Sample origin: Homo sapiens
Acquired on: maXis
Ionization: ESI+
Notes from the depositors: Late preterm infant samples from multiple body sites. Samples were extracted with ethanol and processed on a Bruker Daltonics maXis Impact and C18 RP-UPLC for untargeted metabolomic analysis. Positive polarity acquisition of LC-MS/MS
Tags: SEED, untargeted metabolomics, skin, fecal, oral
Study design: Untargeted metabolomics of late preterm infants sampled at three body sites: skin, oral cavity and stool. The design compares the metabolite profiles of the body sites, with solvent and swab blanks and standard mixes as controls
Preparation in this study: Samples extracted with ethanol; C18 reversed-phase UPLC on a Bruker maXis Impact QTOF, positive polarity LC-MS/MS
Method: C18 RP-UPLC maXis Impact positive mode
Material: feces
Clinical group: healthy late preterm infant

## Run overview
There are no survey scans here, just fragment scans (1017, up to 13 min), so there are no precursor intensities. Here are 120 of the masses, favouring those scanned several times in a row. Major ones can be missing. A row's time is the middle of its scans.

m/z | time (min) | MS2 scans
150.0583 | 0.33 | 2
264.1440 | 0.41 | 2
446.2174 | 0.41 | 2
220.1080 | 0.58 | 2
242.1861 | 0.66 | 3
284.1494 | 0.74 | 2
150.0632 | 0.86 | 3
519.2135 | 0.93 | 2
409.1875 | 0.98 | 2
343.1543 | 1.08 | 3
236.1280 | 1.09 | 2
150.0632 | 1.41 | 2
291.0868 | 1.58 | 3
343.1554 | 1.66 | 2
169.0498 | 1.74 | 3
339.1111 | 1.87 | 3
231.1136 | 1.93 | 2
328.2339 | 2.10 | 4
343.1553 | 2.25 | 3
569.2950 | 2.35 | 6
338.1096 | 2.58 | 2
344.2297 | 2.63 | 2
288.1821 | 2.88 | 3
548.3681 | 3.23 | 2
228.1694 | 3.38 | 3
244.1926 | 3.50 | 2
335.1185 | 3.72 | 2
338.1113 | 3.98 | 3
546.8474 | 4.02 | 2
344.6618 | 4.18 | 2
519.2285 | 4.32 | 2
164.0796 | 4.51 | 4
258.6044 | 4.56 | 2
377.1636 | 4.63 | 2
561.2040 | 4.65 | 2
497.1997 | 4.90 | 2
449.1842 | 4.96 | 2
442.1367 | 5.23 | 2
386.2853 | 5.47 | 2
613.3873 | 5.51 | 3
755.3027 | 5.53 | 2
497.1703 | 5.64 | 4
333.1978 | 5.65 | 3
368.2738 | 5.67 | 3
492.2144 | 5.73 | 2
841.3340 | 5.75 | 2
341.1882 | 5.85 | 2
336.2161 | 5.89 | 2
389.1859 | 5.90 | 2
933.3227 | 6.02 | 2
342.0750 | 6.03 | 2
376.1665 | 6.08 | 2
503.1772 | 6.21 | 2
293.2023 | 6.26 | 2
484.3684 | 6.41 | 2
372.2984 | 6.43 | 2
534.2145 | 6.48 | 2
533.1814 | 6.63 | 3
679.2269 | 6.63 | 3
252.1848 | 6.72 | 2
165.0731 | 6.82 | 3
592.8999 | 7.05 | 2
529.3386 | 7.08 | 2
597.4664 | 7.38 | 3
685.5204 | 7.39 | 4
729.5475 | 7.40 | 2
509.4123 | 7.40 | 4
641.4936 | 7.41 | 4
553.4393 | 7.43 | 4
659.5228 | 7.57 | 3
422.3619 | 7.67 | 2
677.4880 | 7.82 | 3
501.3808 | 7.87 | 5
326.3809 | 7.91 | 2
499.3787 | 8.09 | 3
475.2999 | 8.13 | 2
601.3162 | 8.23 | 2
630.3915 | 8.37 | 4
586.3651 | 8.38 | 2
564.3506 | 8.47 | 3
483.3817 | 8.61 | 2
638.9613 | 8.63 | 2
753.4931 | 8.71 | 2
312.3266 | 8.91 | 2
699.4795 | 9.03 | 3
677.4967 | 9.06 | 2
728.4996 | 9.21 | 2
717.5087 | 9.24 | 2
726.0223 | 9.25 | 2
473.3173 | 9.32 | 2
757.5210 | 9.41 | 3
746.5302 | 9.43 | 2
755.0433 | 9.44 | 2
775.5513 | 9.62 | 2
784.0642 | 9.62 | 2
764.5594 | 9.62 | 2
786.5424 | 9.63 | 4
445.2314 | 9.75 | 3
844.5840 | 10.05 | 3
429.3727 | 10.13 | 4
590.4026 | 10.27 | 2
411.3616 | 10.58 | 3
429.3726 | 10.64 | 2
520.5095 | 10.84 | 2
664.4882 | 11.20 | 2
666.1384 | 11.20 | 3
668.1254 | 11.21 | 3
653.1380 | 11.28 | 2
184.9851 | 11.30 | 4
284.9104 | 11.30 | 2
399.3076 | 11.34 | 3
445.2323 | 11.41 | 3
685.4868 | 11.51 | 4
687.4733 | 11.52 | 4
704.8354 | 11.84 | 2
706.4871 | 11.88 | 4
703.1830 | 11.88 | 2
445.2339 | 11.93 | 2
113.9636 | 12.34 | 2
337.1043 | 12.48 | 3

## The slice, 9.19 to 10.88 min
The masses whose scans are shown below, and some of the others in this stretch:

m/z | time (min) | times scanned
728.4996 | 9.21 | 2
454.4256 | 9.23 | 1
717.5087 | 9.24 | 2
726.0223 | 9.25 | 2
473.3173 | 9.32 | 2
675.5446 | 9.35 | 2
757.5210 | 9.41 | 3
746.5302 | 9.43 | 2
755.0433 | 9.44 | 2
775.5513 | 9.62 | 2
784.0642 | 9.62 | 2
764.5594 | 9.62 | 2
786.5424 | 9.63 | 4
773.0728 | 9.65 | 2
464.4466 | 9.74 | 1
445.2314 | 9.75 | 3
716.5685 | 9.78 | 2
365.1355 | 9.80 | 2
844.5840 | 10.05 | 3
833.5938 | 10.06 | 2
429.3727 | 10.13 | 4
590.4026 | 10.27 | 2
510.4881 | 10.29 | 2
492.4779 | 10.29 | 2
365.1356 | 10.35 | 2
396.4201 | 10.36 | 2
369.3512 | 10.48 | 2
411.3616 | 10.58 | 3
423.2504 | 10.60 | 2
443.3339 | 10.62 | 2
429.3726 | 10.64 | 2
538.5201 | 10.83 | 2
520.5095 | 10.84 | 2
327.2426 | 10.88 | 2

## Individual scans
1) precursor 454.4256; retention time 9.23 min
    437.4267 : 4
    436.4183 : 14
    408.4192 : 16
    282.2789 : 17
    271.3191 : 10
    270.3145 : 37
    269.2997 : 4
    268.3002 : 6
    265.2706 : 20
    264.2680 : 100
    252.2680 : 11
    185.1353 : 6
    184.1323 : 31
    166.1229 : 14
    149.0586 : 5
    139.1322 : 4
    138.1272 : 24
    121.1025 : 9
Level 3: Cer 28:1;O2 | C28H55NO3 | [M+H]+. Sum composition; the individual chains are not resolved.
Peak assignments:
- 436.4183: C28H54NO2+ loss of H2O
- 408.4192: C27H54NO+ loss of CH2O2
- 282.2789: C18H36NO+ loss of C10H20O2
- 270.3145: C18H40N+ loss of C10H16O3
- 268.3002: C18H38N+ loss of C10H18O3
- 264.2680: C18H34N+ loss of C10H22O3
- 252.2680: C17H34N+
- 184.1323: C10H18NO2+
- 166.1229: C10H16NO+
- 138.1272: C9H16N+
- 121.1025: C9H13+

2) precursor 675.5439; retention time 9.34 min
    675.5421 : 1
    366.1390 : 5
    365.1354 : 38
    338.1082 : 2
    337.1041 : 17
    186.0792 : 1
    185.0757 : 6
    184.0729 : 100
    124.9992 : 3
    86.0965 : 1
Level 3: SM 32:1;O2 | C37H75N2O6P | [M+H]+.
Peak assignments:
- 675.5421: precursor
- 184.0729: C5H15NO4P+

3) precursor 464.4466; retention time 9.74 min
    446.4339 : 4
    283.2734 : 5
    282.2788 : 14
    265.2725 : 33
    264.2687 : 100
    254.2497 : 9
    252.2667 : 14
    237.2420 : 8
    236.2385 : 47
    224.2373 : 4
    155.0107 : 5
Fragments are those of a ceramide. Mass fits Cer 30:1;O2, C30H59NO3, as [M+H-H2O]+.
Peak assignments:
- 446.4339: C30H56NO+ loss of H2O
- 282.2788: C18H36NO+ loss of C12H22O
- 264.2687: C18H34N+
- 254.2497: C16H32NO+
- 252.2667: C17H34N+
- 236.2385: C16H30N+

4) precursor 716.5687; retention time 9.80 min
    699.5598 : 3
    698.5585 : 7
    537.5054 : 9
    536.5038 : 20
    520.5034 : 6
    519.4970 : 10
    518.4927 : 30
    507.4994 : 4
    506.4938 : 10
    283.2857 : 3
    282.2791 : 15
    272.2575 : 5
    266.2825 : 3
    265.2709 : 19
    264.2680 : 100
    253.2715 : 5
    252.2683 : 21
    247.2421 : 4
Likely formula C40H77NO9 ([M+H]+, ion C40H78NO9+). (p = 1.00). Class: Sphingolipids.
Peak assignments:
- 698.5585: C40H76NO8+ loss of H2O
- 536.5038: C34H66NO3+ loss of C6H12O6
- 518.4927: C34H64NO2+ loss of C6H14O7
- 506.4938: C33H64NO2+
- 282.2791: C18H36NO+
- 272.2575: C16H34NO2+
- 264.2680: C18H34N+
- 252.2683: C17H34N+
- 247.2421: C18H31+

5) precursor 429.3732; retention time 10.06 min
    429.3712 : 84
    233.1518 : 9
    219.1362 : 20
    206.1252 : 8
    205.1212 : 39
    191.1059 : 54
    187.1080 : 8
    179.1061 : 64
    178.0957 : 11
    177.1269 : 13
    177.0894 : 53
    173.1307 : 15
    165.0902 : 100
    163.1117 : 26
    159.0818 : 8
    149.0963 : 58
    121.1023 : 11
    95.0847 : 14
The ion is C29H49O2+. (p = 0.90). Class: Prenol lipids.
Chance of each structure for C29H48O2 [M+H]+:
- 36% C=C(C)CCCC(C)CCCC(C)CCCC1(C)CCc2c(C)c(O)c(C)c(C)c2O1
- 8% CC(=CCC1=C(C)C(=O)C(C)=C(C)C1=O)CCCC(C)CCCC(C)CCCC(C)C
- 56% something else
Peak assignments:
- 429.3712: precursor
- 233.1518: C15H21O2+ loss of C14H28
- 219.1362: C14H19O2+
- 205.1212: C13H17O2+
- 191.1059: C12H15O2+
- 179.1061: C11H15O2+
- 177.1269: C12H17O+
- 177.0894: C11H13O2+
- 165.0902: C10H13O2+
- 163.1117: C11H15O+
- 159.0818: C11H11O+
- 149.0963: C10H13O+
- 121.1023: C9H13+
- 95.0847: C7H11+

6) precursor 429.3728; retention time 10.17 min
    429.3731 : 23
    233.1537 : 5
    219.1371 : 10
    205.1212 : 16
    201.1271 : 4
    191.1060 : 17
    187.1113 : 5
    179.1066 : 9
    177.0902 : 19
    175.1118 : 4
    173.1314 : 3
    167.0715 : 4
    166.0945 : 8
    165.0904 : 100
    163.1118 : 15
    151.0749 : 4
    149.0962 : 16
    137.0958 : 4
The ion is C29H49O2+. (p = 0.99). Class: Prenol lipids.
Chance of each structure:
- 12% Cc1c(C)c2c(c(C)c1O)C=CC(C)(CCCC(C)CCCC(C)CCCC(C)C)O2 as [M+H]+
- 9% Tocopherylquinone, CC1=C(C)C(=O)C(CCC(C)(O)CCCC(C)CCCC(C)CCCC(C)C)=C(C)C1=O as [M+H-H2O]+
- 4% Cc1c(C)c2c(c(C)c1O)CCC(C)(CCCC(C)CCCC(C)CCCC(C)(C)O)O2 as [M+H-H2O]+
- 3% 13-hydroxy-alpha-tocopherol, Cc1c(C)c2c(c(C)c1O)CCC(C)(CCCC(C)CCCC(C)CCCC(C)CO)O2 as [M+H-H2O]+
- 72% something else
Peak assignments:
- 429.3731: precursor
- 233.1537: C15H21O2+ loss of C14H28
- 219.1371: C14H19O2+
- 205.1212: C13H17O2+
- 201.1271: C14H17O+
- 191.1060: C12H15O2+
- 187.1113: C13H15O+
- 179.1066: C11H15O2+
- 177.0902: C11H13O2+
- 175.1118: C12H15O+
- 165.0904: C10H13O2+
- 163.1118: C11H15O+
- 151.0749: C9H11O2+
- 149.0962: C10H13O+
- 137.0958: C9H13O+

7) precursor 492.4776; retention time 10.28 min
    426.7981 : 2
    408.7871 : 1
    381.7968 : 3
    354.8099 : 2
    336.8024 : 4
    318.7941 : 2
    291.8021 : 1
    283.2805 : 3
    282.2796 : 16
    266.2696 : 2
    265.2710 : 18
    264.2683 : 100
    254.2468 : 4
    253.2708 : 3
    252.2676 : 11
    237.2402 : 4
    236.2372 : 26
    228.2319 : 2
[M+H-H2O]+ of Cer 18:1;O2/14:0, C32H63NO3 (rule-based lipid annotation).
Peak assignments:
- 282.2796: C18H36NO+
- 264.2683: C18H34N+
- 252.2676: C17H34N+
- 236.2372: C16H30N+

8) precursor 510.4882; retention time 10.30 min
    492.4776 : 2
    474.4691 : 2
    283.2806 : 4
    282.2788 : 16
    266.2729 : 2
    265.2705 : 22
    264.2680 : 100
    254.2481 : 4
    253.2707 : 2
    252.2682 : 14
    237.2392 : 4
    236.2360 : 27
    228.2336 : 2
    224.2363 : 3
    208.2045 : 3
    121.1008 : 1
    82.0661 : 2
Elutes with scan 7, and the two masses fit one molecule, C32H63NO3, as [M+H-H2O]+ there and [M+H]+ here. [M+H]+ of Cer 18:1;O2/14:0, C32H63NO3 (rule-based lipid annotation). Double-bond positions are not determined.
Peak assignments:
- 282.2788: C18H36NO+
- 264.2680: C18H34N+
- 254.2481: C16H32NO+
- 252.2682: C17H34N+
- 236.2360: C16H30N+

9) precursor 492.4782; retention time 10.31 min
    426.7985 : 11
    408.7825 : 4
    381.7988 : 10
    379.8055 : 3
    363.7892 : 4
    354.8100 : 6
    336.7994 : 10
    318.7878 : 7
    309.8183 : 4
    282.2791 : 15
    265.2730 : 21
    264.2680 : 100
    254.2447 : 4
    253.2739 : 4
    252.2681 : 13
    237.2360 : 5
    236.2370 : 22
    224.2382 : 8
The fragments point to ceramide: Cer 18:1;O2/14:0, C32H63NO3, [M+H-H2O]+.
Peak assignments:
- 282.2791: C18H36NO+
- 264.2680: C18H34N+
- 252.2681: C17H34N+
- 236.2370: C16H30N+
- 224.2382: C15H30N+

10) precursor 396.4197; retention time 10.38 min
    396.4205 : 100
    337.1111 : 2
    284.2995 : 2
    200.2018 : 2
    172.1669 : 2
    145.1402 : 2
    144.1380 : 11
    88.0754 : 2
Likely formula C26H53NO ([M+H]+, ion C26H54NO+). (p = 0.90).
Chance of each structure for C26H53NO [M+H]+:
- 44% N-octadecyloctanamide, CCCCCCCCCCCCCCCCCCNC(=O)CCCCCCC
- 20% 16-methyl-N-octylheptadecanamide, CCCCCCCCNC(=O)CCCCCCCCCCCCCCC(C)C
- 3% N,N-dibutyloctadecanamide, CCCCCCCCCCCCCCCCCC(=O)N(CCCC)CCCC
- 33% something else
Peak assignments:
- 396.4205: precursor
- 200.2018: C12H26NO+ loss of C14H28
- 144.1380: C8H18NO+
- 88.0754: C4H10NO+

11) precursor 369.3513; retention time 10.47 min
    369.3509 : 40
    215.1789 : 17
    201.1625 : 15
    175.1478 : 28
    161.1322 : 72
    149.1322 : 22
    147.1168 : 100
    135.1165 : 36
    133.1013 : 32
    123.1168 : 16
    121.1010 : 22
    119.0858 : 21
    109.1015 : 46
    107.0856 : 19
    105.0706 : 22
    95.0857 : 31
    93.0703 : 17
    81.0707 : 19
The ion is C27H45+. (p = 1.00). Class: Steroids and steroid derivatives.
Peak assignments:
- 369.3509: precursor
- 215.1789: C16H23+ loss of C11H22
- 201.1625: C15H21+ loss of C12H24
- 175.1478: C13H19+ loss of C14H26
- 161.1322: C12H17+
- 149.1322: C11H17+
- 147.1168: C11H15+
- 135.1165: C10H15+
- 133.1013: C10H13+
- 123.1168: C9H15+
- 121.1010: C9H13+
- 119.0858: C9H11+
- 109.1015: C8H13+
- 107.0856: C8H11+
- 105.0706: C8H9+
- 95.0857: C7H11+
- 93.0703: C7H9+
- 81.0707: C6H9+

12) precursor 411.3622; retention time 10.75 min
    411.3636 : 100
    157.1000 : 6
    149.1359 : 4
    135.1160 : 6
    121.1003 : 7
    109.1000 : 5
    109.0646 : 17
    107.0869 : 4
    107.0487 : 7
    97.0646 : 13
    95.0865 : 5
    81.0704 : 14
Likely formula C29H46O ([M+H]+, ion C29H47O+). (p = 0.87). Class: Steroids and steroid derivatives.
Peak assignments:
- 411.3636: precursor
- 157.1000: C12H13+
- 135.1160: C10H15+
- 121.1003: C9H13+
- 109.1000: C8H13+
- 109.0646: C7H9O+
- 107.0869: C8H11+
- 107.0487: C7H7O+
- 97.0646: C6H9O+
- 95.0865: C7H11+
- 81.0704: C6H9+

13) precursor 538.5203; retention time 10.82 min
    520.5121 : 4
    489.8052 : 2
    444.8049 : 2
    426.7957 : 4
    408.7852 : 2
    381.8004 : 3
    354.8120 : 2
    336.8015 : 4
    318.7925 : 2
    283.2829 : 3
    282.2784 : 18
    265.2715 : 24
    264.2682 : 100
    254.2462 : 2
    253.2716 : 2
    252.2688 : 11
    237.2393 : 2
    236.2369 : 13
ceramide; Cer 18:1;O2/16:0; C34H67NO3; [M+H]+. Double-bond positions are not determined.
Peak assignments:
- 282.2784: C18H36NO+
- 264.2682: C18H34N+
- 252.2688: C17H34N+
- 236.2369: C16H30N+

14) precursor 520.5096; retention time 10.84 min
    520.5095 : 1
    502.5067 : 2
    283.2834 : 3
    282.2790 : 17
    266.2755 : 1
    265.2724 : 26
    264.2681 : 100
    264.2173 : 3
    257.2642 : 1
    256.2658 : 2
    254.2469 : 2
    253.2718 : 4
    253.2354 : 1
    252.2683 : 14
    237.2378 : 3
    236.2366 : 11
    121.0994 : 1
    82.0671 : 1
Appears at about the same time as scan 13, and the two masses fit one molecule, C34H67NO3, as [M+H]+ there and [M+H-H2O]+ here. Cer 18:1;O2/16:0, C34H67NO3, [M+H-H2O]+; ceramide by its class-specific fragments.
Peak assignments:
- 520.5095: precursor
- 282.2790: C18H36NO+
- 264.2681: C18H34N+
- 252.2683: C17H34N+
- 236.2366: C16H30N+

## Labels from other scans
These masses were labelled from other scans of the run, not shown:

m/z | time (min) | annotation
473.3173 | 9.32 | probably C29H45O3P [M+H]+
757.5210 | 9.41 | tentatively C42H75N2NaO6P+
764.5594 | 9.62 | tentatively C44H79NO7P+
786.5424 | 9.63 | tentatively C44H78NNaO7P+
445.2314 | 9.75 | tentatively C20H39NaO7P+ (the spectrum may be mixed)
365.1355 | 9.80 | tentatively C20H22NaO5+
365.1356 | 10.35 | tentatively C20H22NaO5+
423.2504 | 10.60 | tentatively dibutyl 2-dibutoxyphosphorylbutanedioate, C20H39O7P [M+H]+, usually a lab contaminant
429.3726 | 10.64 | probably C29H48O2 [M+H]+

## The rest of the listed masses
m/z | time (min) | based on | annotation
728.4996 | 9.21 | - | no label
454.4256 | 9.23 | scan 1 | Cer 28:1;O2, C28H55NO3 [M+H]+
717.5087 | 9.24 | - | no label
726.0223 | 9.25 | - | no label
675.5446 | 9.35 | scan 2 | SM 32:1;O2, C37H75N2O6P [M+H]+
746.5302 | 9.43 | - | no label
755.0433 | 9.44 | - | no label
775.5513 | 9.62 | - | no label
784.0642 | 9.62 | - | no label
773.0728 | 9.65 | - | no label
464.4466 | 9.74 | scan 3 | Cer 30:1;O2, C30H59NO3 [M+H-H2O]+
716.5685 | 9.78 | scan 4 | probably C40H77NO9 [M+H]+
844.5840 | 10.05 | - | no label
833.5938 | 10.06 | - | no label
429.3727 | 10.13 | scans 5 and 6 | C29H49O2+
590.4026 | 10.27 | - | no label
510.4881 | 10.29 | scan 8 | Cer 18:1;O2/14:0, C32H63NO3 [M+H]+
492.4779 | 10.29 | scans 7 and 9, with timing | probably [M+H-H2O]+ of the molecule that gives 510.4881 (Cer 18:1;O2/14:0)
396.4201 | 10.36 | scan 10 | probably C26H53NO [M+H]+
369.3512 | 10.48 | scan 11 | C27H45+
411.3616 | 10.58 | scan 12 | probably C29H46O [M+H]+
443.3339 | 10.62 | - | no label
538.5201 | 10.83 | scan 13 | Cer 18:1;O2/16:0, C34H67NO3 [M+H]+
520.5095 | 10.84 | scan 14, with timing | probably [M+H-H2O]+ of the molecule that gives 538.5201 (Cer 18:1;O2/16:0)
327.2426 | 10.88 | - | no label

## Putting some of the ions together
- At 10.29 min, 2 masses probably come from one molecule, Cer 18:1;O2/14:0 (C32H63NO3): 510.4881 [M+H]+ and 492.4779 [M+H-H2O]+.
- At 10.83 min, 2 masses probably come from one molecule, Cer 18:1;O2/16:0 (C34H67NO3): 538.5201 [M+H]+ and 520.5095 [M+H-H2O]+.